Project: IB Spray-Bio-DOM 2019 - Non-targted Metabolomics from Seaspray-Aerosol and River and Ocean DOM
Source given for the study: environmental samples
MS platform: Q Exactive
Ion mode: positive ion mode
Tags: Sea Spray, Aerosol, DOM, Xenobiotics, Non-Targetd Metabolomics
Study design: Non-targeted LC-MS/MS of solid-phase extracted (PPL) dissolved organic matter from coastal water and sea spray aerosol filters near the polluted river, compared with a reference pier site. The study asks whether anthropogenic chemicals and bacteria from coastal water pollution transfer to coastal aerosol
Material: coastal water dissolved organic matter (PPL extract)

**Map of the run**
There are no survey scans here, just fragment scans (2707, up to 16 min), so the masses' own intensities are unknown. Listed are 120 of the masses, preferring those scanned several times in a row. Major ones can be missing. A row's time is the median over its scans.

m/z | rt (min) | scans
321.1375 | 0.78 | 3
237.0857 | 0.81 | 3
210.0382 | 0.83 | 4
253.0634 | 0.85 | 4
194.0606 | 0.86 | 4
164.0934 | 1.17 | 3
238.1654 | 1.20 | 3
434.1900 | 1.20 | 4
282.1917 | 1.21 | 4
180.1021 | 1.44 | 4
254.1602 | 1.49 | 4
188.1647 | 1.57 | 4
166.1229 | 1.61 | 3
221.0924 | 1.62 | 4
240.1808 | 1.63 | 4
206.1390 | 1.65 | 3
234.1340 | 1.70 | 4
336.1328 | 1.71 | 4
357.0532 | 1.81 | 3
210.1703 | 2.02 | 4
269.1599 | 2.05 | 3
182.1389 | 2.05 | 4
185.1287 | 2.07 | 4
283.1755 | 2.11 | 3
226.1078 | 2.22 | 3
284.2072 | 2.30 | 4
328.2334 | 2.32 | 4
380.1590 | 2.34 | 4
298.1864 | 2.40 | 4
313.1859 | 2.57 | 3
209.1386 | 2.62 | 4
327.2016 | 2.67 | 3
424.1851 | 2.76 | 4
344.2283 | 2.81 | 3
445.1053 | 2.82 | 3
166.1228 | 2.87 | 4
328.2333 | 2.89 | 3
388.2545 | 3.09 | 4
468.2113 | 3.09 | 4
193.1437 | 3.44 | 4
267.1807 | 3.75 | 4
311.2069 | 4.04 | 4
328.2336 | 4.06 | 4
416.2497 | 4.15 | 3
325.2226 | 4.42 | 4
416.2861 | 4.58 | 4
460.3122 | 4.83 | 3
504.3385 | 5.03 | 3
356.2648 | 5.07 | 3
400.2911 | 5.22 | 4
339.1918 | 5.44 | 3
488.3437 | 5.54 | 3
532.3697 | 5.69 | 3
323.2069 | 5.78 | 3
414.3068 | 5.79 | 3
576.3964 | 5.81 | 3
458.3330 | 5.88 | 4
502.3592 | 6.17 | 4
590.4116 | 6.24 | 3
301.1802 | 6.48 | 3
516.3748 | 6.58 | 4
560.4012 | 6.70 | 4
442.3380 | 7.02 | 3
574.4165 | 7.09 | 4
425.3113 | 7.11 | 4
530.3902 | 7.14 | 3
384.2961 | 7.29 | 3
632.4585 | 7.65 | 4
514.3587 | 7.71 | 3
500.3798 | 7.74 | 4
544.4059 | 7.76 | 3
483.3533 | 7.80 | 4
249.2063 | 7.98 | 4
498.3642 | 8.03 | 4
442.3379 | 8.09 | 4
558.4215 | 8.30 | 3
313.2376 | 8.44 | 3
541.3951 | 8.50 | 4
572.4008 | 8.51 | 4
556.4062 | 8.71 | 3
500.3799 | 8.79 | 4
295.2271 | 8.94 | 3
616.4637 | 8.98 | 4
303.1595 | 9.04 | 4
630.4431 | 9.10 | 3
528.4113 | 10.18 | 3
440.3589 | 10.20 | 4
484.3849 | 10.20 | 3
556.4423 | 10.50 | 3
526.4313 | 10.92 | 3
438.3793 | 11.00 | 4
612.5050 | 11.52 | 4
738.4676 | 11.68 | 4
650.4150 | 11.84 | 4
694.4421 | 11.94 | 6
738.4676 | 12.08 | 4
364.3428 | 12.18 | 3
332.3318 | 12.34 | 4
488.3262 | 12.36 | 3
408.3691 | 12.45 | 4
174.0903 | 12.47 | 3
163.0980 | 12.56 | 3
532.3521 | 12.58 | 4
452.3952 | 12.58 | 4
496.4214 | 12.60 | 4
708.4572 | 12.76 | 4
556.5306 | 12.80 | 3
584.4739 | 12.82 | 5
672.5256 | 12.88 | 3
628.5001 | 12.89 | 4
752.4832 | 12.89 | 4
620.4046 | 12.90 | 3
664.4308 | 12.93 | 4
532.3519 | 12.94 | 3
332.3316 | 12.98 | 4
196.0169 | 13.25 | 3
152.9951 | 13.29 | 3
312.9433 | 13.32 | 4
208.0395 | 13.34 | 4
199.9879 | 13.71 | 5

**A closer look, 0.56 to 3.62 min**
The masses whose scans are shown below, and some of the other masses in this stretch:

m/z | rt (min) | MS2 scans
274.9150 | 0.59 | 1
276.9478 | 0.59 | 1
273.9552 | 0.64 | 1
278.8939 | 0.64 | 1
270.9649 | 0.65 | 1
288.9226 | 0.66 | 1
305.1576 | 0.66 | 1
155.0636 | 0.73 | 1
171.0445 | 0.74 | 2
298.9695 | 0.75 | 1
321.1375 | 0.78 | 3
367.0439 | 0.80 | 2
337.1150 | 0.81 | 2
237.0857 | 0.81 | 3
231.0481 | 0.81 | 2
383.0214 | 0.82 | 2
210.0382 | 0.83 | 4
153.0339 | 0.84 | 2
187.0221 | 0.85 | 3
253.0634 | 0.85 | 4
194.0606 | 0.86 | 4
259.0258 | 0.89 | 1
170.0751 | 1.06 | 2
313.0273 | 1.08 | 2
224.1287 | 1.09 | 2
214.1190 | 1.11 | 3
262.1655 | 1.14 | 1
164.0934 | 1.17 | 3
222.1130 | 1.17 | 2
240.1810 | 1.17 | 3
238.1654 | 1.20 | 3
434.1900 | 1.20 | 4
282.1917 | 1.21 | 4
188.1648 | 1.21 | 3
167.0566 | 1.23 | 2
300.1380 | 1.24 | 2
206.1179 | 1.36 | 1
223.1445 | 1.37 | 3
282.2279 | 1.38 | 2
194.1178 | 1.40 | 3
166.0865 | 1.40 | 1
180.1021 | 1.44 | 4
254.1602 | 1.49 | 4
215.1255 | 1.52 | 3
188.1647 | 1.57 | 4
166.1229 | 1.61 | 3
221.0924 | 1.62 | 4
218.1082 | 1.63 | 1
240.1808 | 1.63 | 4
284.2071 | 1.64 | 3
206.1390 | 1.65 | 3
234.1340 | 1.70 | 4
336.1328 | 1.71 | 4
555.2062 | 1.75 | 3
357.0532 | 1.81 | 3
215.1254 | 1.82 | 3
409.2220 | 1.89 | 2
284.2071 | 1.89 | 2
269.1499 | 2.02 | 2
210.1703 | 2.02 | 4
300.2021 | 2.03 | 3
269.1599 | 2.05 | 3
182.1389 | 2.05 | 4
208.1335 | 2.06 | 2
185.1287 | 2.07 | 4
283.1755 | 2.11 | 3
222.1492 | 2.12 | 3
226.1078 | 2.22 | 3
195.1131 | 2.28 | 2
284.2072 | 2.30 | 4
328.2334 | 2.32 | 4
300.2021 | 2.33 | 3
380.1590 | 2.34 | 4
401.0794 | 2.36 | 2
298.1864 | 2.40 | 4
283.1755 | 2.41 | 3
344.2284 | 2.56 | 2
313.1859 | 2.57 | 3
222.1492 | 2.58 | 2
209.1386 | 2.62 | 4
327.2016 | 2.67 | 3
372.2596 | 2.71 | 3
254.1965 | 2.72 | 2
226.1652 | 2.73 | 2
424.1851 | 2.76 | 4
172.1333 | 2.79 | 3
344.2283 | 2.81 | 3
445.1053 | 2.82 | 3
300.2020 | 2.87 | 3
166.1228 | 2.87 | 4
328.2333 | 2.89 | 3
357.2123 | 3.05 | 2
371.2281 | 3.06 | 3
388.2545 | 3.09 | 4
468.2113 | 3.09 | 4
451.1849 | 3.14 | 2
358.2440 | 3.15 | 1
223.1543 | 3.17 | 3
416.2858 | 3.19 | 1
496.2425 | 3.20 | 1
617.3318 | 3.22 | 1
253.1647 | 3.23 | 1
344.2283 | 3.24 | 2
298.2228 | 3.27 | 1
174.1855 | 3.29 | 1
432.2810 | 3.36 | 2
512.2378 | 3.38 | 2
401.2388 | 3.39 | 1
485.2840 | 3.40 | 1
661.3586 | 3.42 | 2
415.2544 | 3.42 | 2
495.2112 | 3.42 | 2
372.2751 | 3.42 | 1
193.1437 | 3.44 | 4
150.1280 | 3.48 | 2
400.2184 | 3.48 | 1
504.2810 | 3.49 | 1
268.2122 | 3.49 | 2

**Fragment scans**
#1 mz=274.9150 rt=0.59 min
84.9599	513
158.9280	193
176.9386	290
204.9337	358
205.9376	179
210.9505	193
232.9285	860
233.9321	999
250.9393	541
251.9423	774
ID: Reads as inorganic or metal-containing ion.

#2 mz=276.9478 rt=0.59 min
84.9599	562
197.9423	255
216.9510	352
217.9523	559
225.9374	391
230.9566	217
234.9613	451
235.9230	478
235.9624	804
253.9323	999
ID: Reads as inorganic or metal-containing ion.

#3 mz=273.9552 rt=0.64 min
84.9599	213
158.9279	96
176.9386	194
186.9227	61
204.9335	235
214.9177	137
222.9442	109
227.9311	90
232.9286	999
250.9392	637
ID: Reads as inorganic or metal-containing ion.

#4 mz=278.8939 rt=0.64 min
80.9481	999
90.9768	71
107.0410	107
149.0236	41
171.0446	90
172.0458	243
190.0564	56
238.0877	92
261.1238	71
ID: Reads as inorganic or metal-containing ion. A better scan would help confirm this.

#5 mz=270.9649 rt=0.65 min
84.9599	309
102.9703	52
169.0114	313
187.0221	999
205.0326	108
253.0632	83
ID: Reads as inorganic or metal-containing ion. A better scan would help confirm this.

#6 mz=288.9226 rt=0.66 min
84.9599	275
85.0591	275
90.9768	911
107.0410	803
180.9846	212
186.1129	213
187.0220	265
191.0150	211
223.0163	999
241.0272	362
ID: Reads as inorganic or metal-containing ion. A better scan would help confirm this.

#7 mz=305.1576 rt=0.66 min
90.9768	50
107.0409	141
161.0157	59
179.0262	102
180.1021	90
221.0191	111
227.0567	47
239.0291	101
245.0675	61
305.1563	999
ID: Composition C12H26NaO7+; not identified further. This ion alone may not settle the call.

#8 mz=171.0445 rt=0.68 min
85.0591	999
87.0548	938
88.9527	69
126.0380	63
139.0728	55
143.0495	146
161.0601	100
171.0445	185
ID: Tentative composition C11H7O2+. May be an in-source fragment. Much of the strong signal is not assigned to this ion.

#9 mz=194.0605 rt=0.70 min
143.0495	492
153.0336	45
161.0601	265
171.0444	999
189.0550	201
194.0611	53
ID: Reads as calcium adduct ion (CaC7H12N3O+).

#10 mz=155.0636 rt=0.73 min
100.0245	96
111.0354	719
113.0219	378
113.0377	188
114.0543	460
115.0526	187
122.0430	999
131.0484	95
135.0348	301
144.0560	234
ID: Unknown.

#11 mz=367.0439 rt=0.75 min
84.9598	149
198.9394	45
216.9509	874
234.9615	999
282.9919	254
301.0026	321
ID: Reads as inorganic or metal-containing ion.

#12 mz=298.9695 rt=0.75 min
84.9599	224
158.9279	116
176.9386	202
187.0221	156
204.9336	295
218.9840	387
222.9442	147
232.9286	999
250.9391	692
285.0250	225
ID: Reads as inorganic or metal-containing ion.

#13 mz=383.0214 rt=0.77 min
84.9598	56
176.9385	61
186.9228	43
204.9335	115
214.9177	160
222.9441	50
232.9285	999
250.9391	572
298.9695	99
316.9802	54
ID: Reads as inorganic or metal-containing ion.

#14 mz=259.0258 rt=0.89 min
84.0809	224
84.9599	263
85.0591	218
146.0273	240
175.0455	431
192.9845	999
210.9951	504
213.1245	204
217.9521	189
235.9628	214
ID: Unknown.

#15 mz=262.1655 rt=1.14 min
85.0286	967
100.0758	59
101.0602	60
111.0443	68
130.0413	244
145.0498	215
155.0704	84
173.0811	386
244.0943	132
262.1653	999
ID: [M+H]+ of CAR 5:0;O, C12H23NO5 (rule-based lipid annotation).
Peak formulas, by exact mass: m/z 85.0286 C4H5O2+; m/z 100.0758 C5H10NO+; m/z 101.0602 C5H9O2+; m/z 111.0443 C6H7O2+; m/z 130.0413 C9H6O+•; m/z 145.0498 C6H9O4+; m/z 173.0811 C8H13O4+ (C4H11NO lost); m/z 262.1653 C12H24NO5+ precursor

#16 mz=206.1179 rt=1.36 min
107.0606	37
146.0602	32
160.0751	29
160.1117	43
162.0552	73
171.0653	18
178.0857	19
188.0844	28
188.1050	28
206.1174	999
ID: Composition C12H16NO2+; not identified further.
Peak formulas, by exact mass: m/z 146.0602 C9H8NO+ (C3H8O lost); m/z 160.0751 C10H10NO+ (C2H6O lost); m/z 160.1117 C11H14N+ (CH2O2 lost); m/z 162.0552 C9H8NO2+ (C3H8 lost); m/z 178.0857 C10H12NO2+ (C2H4 lost); m/z 206.1174 C12H16NO2+ precursor

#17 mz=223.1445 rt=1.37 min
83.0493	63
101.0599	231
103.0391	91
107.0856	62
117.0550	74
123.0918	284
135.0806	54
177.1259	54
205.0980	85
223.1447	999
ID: Composition C12H19N2O2+; not identified further. This ion alone may not settle the call.
Peak formulas, by exact mass: m/z 83.0493 C5H7O+; m/z 101.0599 C5H9O2+; m/z 107.0856 C8H11+; m/z 123.0918 C7H11N2+; m/z 135.0806 C9H11O+ (C3H8N2O lost); m/z 223.1447 C12H19N2O2+ precursor

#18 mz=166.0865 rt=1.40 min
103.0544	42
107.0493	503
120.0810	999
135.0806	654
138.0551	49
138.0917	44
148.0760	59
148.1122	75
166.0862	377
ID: Composition C9H12NO2+; not identified further. Class: Carboxylic acids and derivatives.
Peak formulas, by exact mass: m/z 103.0544 C8H7+ (CH5NO2 lost); m/z 107.0493 C7H7O+ (C2H5NO lost); m/z 120.0810 C8H10N+ (CH2O2 lost); m/z 138.0551 C7H8NO2+ (C2H4 lost); m/z 138.0917 C8H12NO+ (CO lost); m/z 148.0760 C9H10NO+ (H2O lost); m/z 166.0862 C9H12NO2+ precursor

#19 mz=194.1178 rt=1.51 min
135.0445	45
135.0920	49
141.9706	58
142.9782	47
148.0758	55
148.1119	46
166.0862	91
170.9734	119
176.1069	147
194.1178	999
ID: Composition C11H16NO2+; not identified further.
Peak formulas, by exact mass: m/z 135.0445 C8H7O2+ (C3H9N lost); m/z 148.0758 C9H10NO+ (C2H6O lost); m/z 148.1119 C10H14N+ (CH2O2 lost); m/z 166.0862 C9H12NO2+ (C2H4 lost); m/z 176.1069 C11H14NO+ (H2O lost); m/z 194.1178 C11H16NO2+ precursor

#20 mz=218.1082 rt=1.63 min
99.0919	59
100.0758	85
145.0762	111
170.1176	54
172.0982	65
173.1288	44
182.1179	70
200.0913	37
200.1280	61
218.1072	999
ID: Small ions: 173.1288 C8H17N2O2+, 170.1176 C9H16NO2+, 99.0919 C5H11N2+.

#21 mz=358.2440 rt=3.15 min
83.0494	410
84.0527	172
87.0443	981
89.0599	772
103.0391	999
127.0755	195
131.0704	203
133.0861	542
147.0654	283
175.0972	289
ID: Tentative composition C15H36NO8+.
Peak formulas, by exact mass: m/z 83.0494 C5H7O+; m/z 87.0443 C4H7O2+; m/z 89.0599 C4H9O2+; m/z 103.0391 C4H7O3+; m/z 127.0755 C7H11O2+; m/z 131.0704 C6H11O3+; m/z 147.0654 C6H11O4+; m/z 175.0972 C8H15O4+

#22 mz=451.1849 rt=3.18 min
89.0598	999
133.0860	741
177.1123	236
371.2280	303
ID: [M+H]+ of C16H34O12S; best candidate, uncertain: O=S(=O)(O)OCCOCCOCCOCCOCCOCCOCCOCCO. Class: Organic sulfuric acids and derivatives.
Possible structures for C16H34O12S [M+H]+ (probability): O=S(=O)(O)OCCOCCOCCOCCOCCOCCOCCOCCO (0.52); none of these (0.48)
Peak formulas, by exact mass: m/z 89.0598 C4H9O2+; m/z 177.1123 C8H17O4+; m/z 371.2280 C16H35O9+ (SO3 lost)

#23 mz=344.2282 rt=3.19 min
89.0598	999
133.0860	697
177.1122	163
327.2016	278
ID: [M+NH4]+ of C14H30O8; best candidate, uncertain: heptaethylene glycol, OCCOCCOCCOCCOCCOCCOCCO. Class: Organooxygen compounds.
Possible structures for C14H30O8 [M+NH4]+ (probability): heptaethylene glycol, OCCOCCOCCOCCOCCOCCOCCO (0.56); none of these (0.44)
Peak formulas, by exact mass: m/z 89.0598 C4H9O2+; m/z 177.1122 C8H17O4+; m/z 327.2016 C14H31O8+ (NH3 lost)

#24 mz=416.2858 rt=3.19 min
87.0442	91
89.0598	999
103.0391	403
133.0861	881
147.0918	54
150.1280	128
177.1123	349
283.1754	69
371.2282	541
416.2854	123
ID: Likely formula C18H38O9 ([M+NH4]+, ion C18H42NO9+). Class: Organooxygen compounds.
Possible structures for C18H38O9 [M+NH4]+ (probability): 3,6,9,12,15,18,21,24-octaoxahexacosan-1-ol, CCOCCOCCOCCOCCOCCOCCOCCOCCO (0.41); none of these (0.59)
Peak formulas, by exact mass: m/z 87.0442 C4H7O2+; m/z 89.0598 C4H9O2+; m/z 103.0391 C4H7O3+; m/z 150.1280 C10H16N+; m/z 177.1123 C8H17O4+; m/z 283.1754 C12H27O7+; m/z 371.2282 C16H35O9+ (C2H7N lost); m/z 416.2854 C18H42NO9+ precursor

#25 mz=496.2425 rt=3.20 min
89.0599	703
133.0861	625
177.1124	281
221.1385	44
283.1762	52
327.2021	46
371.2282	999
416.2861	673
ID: Mass differences fit SO3 to 416.2861. Small ions: 89.0599 C4H9O2+.

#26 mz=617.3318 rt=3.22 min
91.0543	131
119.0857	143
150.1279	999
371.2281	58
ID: Small ions: 150.1279 C10H16N+, 119.0857 C9H11+, 91.0543 C7H7+.

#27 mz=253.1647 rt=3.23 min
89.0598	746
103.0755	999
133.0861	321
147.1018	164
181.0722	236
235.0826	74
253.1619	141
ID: [M+H]+ of C11H24O6, probably 2,5,8,11,14-Pentaoxahexadecan-16-ol, COCCOCCOCCOCCOCCO. Class: Organooxygen compounds.
Possible structures for C11H24O6 [M+H]+ (probability): 2,5,8,11,14-Pentaoxahexadecan-16-ol, COCCOCCOCCOCCOCCO (0.82); none of these (0.18)
Peak formulas, by exact mass: m/z 89.0598 C4H9O2+; m/z 103.0755 C5H11O2+ (piece *CCOCCOC); m/z 147.1018 C7H15O3+ (piece *CCOCCOCCOC); m/z 253.1619 C11H25O6+ precursor

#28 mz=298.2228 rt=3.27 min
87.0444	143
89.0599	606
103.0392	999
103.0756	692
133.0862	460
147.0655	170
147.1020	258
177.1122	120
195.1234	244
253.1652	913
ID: Likely formula C13H28O6 ([M+NH4]+, ion C13H32NO6+).
Peak formulas, by exact mass: m/z 87.0444 C4H7O2+; m/z 89.0599 C4H9O2+; m/z 103.0392 C4H7O3+; m/z 103.0756 C5H11O2+; m/z 147.0655 C6H11O4+; m/z 147.1020 C7H15O3+; m/z 195.1234 C8H19O5+; m/z 253.1652 C11H25O6+ (C2H7N lost)

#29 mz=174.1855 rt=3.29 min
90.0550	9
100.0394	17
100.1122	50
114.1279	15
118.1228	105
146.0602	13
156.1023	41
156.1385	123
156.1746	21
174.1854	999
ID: Likely formula C10H23NO ([M+H]+, ion C10H24NO+).

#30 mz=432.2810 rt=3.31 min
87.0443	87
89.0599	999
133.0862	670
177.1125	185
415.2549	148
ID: [M+NH4]+ of C18H38O10, probably Nonaethylene glycol, OCCOCCOCCOCCOCCOCCOCCOCCOCCO. Class: Organooxygen compounds.
Possible structures for C18H38O10 [M+NH4]+ (probability): Nonaethylene glycol, OCCOCCOCCOCCOCCOCCOCCOCCOCCO (0.72); none of these (0.28)
Peak formulas, by exact mass: m/z 87.0443 C4H7O2+; m/z 89.0599 C4H9O2+ (piece *CCOCCO); m/z 177.1125 C8H17O4+ (piece *CCOCCOCCOCCO); m/z 415.2549 C18H39O10+ (NH3 lost)

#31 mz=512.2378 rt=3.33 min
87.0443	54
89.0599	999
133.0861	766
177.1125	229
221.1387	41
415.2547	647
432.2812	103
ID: [M+NH4]+ of C18H38O13S, probably O=S(=O)(O)OCCOCCOCCOCCOCCOCCOCCOCCOCCO. Class: Organic sulfuric acids and derivatives.
Possible structures for C18H38O13S [M+NH4]+ (probability): O=S(=O)(O)OCCOCCOCCOCCOCCOCCOCCOCCOCCO (0.72); none of these (0.28)
Peak formulas, by exact mass: m/z 87.0443 C4H7O2+; m/z 89.0599 C4H9O2+ (piece *CCOCCO); m/z 177.1125 C8H17O4+ (piece *CCOCCOCCOCCO); m/z 221.1387 C10H21O5+ (piece *CCOCCOCCOCCOCCO); m/z 415.2547 C18H39O10+ (piece *OCCOCCOCCOCCOCCOCCOCCOCCOCCO)

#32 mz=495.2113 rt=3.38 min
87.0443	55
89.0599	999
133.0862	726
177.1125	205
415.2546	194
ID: Elutes with scan 31, and together they fit one molecule, C18H38O13S, as [M+NH4]+ there and [M+H]+ here. [M+H]+ of C18H38O13S; best candidate, uncertain: O=S(=O)(O)OCCOCCOCCOCCOCCOCCOCCOCCOCCO. Class: Organic sulfuric acids and derivatives.
Possible structures for C18H38O13S [M+H]+ (probability): O=S(=O)(O)OCCOCCOCCOCCOCCOCCOCCOCCOCCO (0.52); none of these (0.48)
Peak formulas, by exact mass: m/z 87.0443 C4H7O2+; m/z 89.0599 C4H9O2+; m/z 177.1125 C8H17O4+; m/z 415.2546 C18H39O10+ (SO3 lost)

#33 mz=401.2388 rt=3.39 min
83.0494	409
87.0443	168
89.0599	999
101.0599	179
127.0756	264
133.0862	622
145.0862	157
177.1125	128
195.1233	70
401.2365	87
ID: Likely formula C17H36O10 ([M+H]+, ion C17H37O10+).
Peak formulas, by exact mass: m/z 83.0494 C5H7O+; m/z 87.0443 C4H7O2+; m/z 89.0599 C4H9O2+; m/z 101.0599 C5H9O2+; m/z 127.0756 C7H11O2+; m/z 145.0862 C7H13O3+; m/z 177.1125 C8H17O4+; m/z 195.1233 C8H19O5+; m/z 401.2365 C17H37O10+ precursor

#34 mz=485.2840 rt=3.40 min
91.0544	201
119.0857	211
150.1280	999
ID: Tentative composition C22H42N2NaO8+. This ion alone may not settle the call.
Peak formulas, by exact mass: m/z 91.0544 C7H7+; m/z 119.0857 C9H11+; m/z 150.1280 C10H16N+

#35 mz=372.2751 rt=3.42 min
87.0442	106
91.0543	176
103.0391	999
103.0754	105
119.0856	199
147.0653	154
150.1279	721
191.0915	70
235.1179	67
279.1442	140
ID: Tentative composition C20H38NO5+.
Peak formulas, by exact mass: m/z 87.0442 C4H7O2+; m/z 91.0543 C7H7+; m/z 103.0391 C4H7O3+; m/z 103.0754 C5H11O2+; m/z 119.0856 C9H11+; m/z 147.0653 C6H11O4+; m/z 150.1279 C10H16N+; m/z 191.0915 C8H15O5+

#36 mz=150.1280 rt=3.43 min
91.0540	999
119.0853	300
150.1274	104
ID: Composition C10H16N+; not identified further. Class: Benzene and substituted derivatives.
Peak formulas, by exact mass: m/z 91.0540 C7H7+ (C3H9N lost); m/z 119.0853 C9H11+ (CH5N lost); m/z 150.1274 C10H16N+ precursor

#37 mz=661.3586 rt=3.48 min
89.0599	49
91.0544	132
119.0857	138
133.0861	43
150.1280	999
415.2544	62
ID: Small ions: 150.1280 C10H16N+, 119.0857 C9H11+, 91.0544 C7H7+.

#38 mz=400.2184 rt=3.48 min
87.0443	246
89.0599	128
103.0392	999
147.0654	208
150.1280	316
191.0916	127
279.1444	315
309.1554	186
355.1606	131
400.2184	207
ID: Tentative composition C16H34NO10+. Class: Carboxylic acids and derivatives.
Peak formulas, by exact mass: m/z 87.0443 C4H7O2+; m/z 89.0599 C4H9O2+; m/z 103.0392 C4H7O3+; m/z 147.0654 C6H11O4+; m/z 150.1280 C10H16N+; m/z 191.0916 C8H15O5+; m/z 279.1444 C12H23O7+; m/z 309.1554 C13H25O8+ (C3H9NO2 lost); m/z 355.1606 C14H27O10+ (C2H7N lost); m/z 400.2184 C16H34NO10+ precursor

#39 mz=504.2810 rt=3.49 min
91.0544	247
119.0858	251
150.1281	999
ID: Precursor ion composition C24H42NO10+; no structure assigned.
Peak formulas, by exact mass: m/z 91.0544 C7H7+; m/z 119.0858 C9H11+; m/z 150.1281 C10H16N+

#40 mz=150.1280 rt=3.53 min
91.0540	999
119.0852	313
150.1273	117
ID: Composition C10H16N+; not identified further. Class: Benzene and substituted derivatives.
Peak formulas, by exact mass: m/z 91.0540 C7H7+ (C3H9N lost); m/z 119.0852 C9H11+ (CH5N lost); m/z 150.1273 C10H16N+ precursor

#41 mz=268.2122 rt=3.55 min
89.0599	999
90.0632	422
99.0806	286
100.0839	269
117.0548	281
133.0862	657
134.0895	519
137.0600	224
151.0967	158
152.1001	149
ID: Likely formula C12H26O5 ([M+NH4]+, ion C12H30NO5+). Class: Organooxygen compounds. A better scan would help confirm this.
Peak formulas, by exact mass: m/z 89.0599 C4H9O2+; m/z 99.0806 C6H11O+; m/z 117.0548 C5H9O3+; m/z 151.0967 C6H15O4+

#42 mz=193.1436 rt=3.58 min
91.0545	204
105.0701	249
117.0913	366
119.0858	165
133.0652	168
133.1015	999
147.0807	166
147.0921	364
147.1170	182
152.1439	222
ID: Likely formula C9H20O4 ([M+H]+, ion C9H21O4+).

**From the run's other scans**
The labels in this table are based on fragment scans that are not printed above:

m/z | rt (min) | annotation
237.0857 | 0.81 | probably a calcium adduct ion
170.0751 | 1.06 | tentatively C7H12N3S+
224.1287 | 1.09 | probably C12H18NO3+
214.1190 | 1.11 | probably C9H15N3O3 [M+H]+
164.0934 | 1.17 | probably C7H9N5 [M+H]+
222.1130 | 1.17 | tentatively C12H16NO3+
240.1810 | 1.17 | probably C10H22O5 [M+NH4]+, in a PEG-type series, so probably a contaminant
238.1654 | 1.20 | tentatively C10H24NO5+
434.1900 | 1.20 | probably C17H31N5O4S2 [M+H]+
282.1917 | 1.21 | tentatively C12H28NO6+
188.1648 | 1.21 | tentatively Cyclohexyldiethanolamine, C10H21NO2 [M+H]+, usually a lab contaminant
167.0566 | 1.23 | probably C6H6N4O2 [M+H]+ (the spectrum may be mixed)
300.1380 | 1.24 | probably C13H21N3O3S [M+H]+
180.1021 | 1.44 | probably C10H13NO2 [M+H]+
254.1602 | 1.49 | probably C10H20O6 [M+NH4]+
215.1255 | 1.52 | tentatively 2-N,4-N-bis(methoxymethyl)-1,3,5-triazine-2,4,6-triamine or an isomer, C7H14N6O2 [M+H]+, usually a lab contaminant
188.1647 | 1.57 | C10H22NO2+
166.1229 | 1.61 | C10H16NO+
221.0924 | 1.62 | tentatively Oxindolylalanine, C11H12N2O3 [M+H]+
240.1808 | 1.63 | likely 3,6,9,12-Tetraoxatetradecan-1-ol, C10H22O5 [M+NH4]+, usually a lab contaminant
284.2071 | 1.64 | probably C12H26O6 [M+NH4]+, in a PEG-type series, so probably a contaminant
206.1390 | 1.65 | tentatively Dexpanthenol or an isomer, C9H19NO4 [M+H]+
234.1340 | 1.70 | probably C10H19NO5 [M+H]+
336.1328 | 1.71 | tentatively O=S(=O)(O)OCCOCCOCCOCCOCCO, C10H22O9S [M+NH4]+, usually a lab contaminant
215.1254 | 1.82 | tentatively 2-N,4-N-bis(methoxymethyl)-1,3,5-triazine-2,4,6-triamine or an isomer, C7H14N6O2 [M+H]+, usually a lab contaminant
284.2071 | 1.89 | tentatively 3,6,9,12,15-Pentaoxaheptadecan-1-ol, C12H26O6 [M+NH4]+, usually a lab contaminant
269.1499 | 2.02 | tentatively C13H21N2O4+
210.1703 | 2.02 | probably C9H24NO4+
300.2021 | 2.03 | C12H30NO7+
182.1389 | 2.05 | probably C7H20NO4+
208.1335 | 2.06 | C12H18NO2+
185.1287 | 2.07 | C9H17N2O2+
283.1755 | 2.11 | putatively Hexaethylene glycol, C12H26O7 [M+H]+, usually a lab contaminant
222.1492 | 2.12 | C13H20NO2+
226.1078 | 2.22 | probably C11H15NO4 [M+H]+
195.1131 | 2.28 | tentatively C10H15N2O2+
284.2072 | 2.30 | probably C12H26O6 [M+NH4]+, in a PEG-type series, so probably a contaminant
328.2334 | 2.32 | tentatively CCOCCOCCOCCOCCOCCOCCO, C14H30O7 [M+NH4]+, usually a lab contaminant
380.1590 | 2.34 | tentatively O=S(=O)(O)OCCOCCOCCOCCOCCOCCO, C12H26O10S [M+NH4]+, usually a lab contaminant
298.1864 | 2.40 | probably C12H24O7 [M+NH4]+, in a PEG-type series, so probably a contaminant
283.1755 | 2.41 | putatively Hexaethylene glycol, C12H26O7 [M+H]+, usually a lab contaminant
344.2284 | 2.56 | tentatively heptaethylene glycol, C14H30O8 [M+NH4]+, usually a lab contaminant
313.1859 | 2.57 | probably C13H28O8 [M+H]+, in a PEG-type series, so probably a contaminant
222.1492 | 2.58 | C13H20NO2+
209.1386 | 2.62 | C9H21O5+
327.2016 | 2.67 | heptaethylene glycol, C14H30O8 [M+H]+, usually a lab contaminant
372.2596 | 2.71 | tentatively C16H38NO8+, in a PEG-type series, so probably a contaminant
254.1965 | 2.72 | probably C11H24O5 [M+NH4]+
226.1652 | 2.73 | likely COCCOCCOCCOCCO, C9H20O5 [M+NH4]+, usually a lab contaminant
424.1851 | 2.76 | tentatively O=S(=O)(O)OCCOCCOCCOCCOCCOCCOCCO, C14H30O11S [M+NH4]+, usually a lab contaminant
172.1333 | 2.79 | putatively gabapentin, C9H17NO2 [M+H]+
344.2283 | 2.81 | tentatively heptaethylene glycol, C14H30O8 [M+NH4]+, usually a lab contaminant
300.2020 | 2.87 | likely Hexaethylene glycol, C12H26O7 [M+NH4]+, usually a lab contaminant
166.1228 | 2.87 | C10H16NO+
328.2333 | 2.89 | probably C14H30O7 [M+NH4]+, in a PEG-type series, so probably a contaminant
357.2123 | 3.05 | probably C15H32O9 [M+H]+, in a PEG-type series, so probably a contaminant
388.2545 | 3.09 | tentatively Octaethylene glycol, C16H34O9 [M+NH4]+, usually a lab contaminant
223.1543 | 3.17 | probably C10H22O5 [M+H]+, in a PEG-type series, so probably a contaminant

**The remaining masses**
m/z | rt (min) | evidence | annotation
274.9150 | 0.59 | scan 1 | probably an inorganic or metal-containing ion
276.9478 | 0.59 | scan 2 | probably an inorganic or metal-containing ion
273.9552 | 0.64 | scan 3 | probably an inorganic or metal-containing ion
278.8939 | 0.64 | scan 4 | probably an inorganic or metal-containing ion
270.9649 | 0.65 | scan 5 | probably an inorganic or metal-containing ion
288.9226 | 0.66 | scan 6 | probably an inorganic or metal-containing ion
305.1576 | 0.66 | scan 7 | probably C12H26NaO7+
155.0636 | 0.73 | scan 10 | unknown
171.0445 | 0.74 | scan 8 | tentatively C11H7O2+ (the spectrum may be mixed)
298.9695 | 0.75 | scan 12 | probably an inorganic or metal-containing ion
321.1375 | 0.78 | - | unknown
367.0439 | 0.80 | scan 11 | probably an inorganic or metal-containing ion
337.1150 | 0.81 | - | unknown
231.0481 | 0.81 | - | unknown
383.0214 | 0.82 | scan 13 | probably an inorganic or metal-containing ion
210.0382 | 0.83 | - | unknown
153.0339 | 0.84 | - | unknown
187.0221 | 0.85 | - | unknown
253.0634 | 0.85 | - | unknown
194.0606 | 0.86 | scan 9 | probably a calcium adduct ion
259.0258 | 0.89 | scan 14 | unknown
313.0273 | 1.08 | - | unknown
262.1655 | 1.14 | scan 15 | CAR 5:0;O, C12H23NO5 [M+H]+
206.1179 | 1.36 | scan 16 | C12H16NO2+
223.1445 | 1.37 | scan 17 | probably C12H19N2O2+
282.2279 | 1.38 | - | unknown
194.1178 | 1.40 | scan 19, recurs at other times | C11H16NO2+ (perhaps background, or a peak's tail)
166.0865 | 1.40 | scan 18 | C9H12NO2+
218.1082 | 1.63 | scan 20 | unknown
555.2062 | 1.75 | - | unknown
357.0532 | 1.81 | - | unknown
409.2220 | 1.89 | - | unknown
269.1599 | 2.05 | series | probably a PEG-type polymer or detergent, one of a series with steps of C2H4O
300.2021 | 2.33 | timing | probably [M+NH4]+ of the molecule that gives 283.1755 (putatively Hexaethylene glycol), usually a lab contaminant
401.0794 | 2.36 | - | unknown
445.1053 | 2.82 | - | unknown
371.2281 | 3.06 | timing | probably [M+H]+ of the molecule that gives 388.2545 (tentatively Octaethylene glycol), usually a lab contaminant
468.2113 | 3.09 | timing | probably [M+NH4]+ of the molecule that gives 451.1849 (tentatively O=S(=O)(O)OCCOCCOCCOCCOCCOCCOCCOCCO), usually a lab contaminant
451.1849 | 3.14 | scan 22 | tentatively O=S(=O)(O)OCCOCCOCCOCCOCCOCCOCCOCCO, C16H34O12S [M+H]+, usually a lab contaminant
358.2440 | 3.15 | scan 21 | tentatively C15H36NO8+, in a PEG-type series, so probably a contaminant
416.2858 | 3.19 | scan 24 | probably C18H38O9 [M+NH4]+, in a PEG-type series, so probably a contaminant
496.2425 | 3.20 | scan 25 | unknown
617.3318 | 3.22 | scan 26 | unknown
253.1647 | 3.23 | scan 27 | likely 2,5,8,11,14-Pentaoxahexadecan-16-ol, C11H24O6 [M+H]+, usually a lab contaminant
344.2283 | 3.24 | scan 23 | tentatively heptaethylene glycol, C14H30O8 [M+NH4]+, usually a lab contaminant
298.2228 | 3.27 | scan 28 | probably C13H28O6 [M+NH4]+
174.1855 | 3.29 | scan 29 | probably C10H23NO [M+H]+
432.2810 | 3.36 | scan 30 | likely Nonaethylene glycol, C18H38O10 [M+NH4]+, usually a lab contaminant
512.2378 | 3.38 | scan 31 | likely O=S(=O)(O)OCCOCCOCCOCCOCCOCCOCCOCCOCCO, C18H38O13S [M+NH4]+, usually a lab contaminant
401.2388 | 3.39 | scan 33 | probably C17H36O10 [M+H]+, in a PEG-type series, so probably a contaminant
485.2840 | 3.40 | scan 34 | tentatively C22H42N2NaO8+
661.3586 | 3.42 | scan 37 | unknown
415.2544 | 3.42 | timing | probably [M+H]+ of the molecule that gives 432.2810 (likely Nonaethylene glycol), usually a lab contaminant
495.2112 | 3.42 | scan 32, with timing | probably [M+H]+ of the molecule that gives 512.2378 (likely O=S(=O)(O)OCCOCCOCCOCCOCCOCCOCCOCCOCCO), usually a lab contaminant
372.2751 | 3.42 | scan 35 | tentatively C20H38NO5+
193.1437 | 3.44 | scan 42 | probably C9H20O4 [M+H]+
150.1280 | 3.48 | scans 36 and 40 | C10H16N+
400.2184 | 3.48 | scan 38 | tentatively C16H34NO10+
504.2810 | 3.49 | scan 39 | C24H42NO10+
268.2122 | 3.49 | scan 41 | probably C12H26O5 [M+NH4]+

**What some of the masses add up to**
- At 2.41 min, 2 masses probably come from one molecule, putatively Hexaethylene glycol (C12H26O7), usually a lab contaminant: 283.1755 [M+H]+ and 300.2021 [M+NH4]+.
- At 3.09 min, 2 masses probably come from one molecule, tentatively Octaethylene glycol (C16H34O9), usually a lab contaminant: 388.2545 [M+NH4]+ and 371.2281 [M+H]+.
- At 3.14 min, 2 masses probably come from one molecule, tentatively O=S(=O)(O)OCCOCCOCCOCCOCCOCCOCCOCCO (C16H34O12S), usually a lab contaminant: 451.1849 [M+H]+ and 468.2113 [M+NH4]+.
- At 3.36 min, 2 masses probably come from one molecule, likely Nonaethylene glycol (C18H38O10), usually a lab contaminant: 432.2810 [M+NH4]+ and 415.2544 [M+H]+.
- At 3.38 min, 2 masses probably come from one molecule, likely O=S(=O)(O)OCCOCCOCCOCCOCCOCCOCCOCCOCCO (C18H38O13S), usually a lab contaminant: 512.2378 [M+NH4]+ and 495.2112 [M+H]+.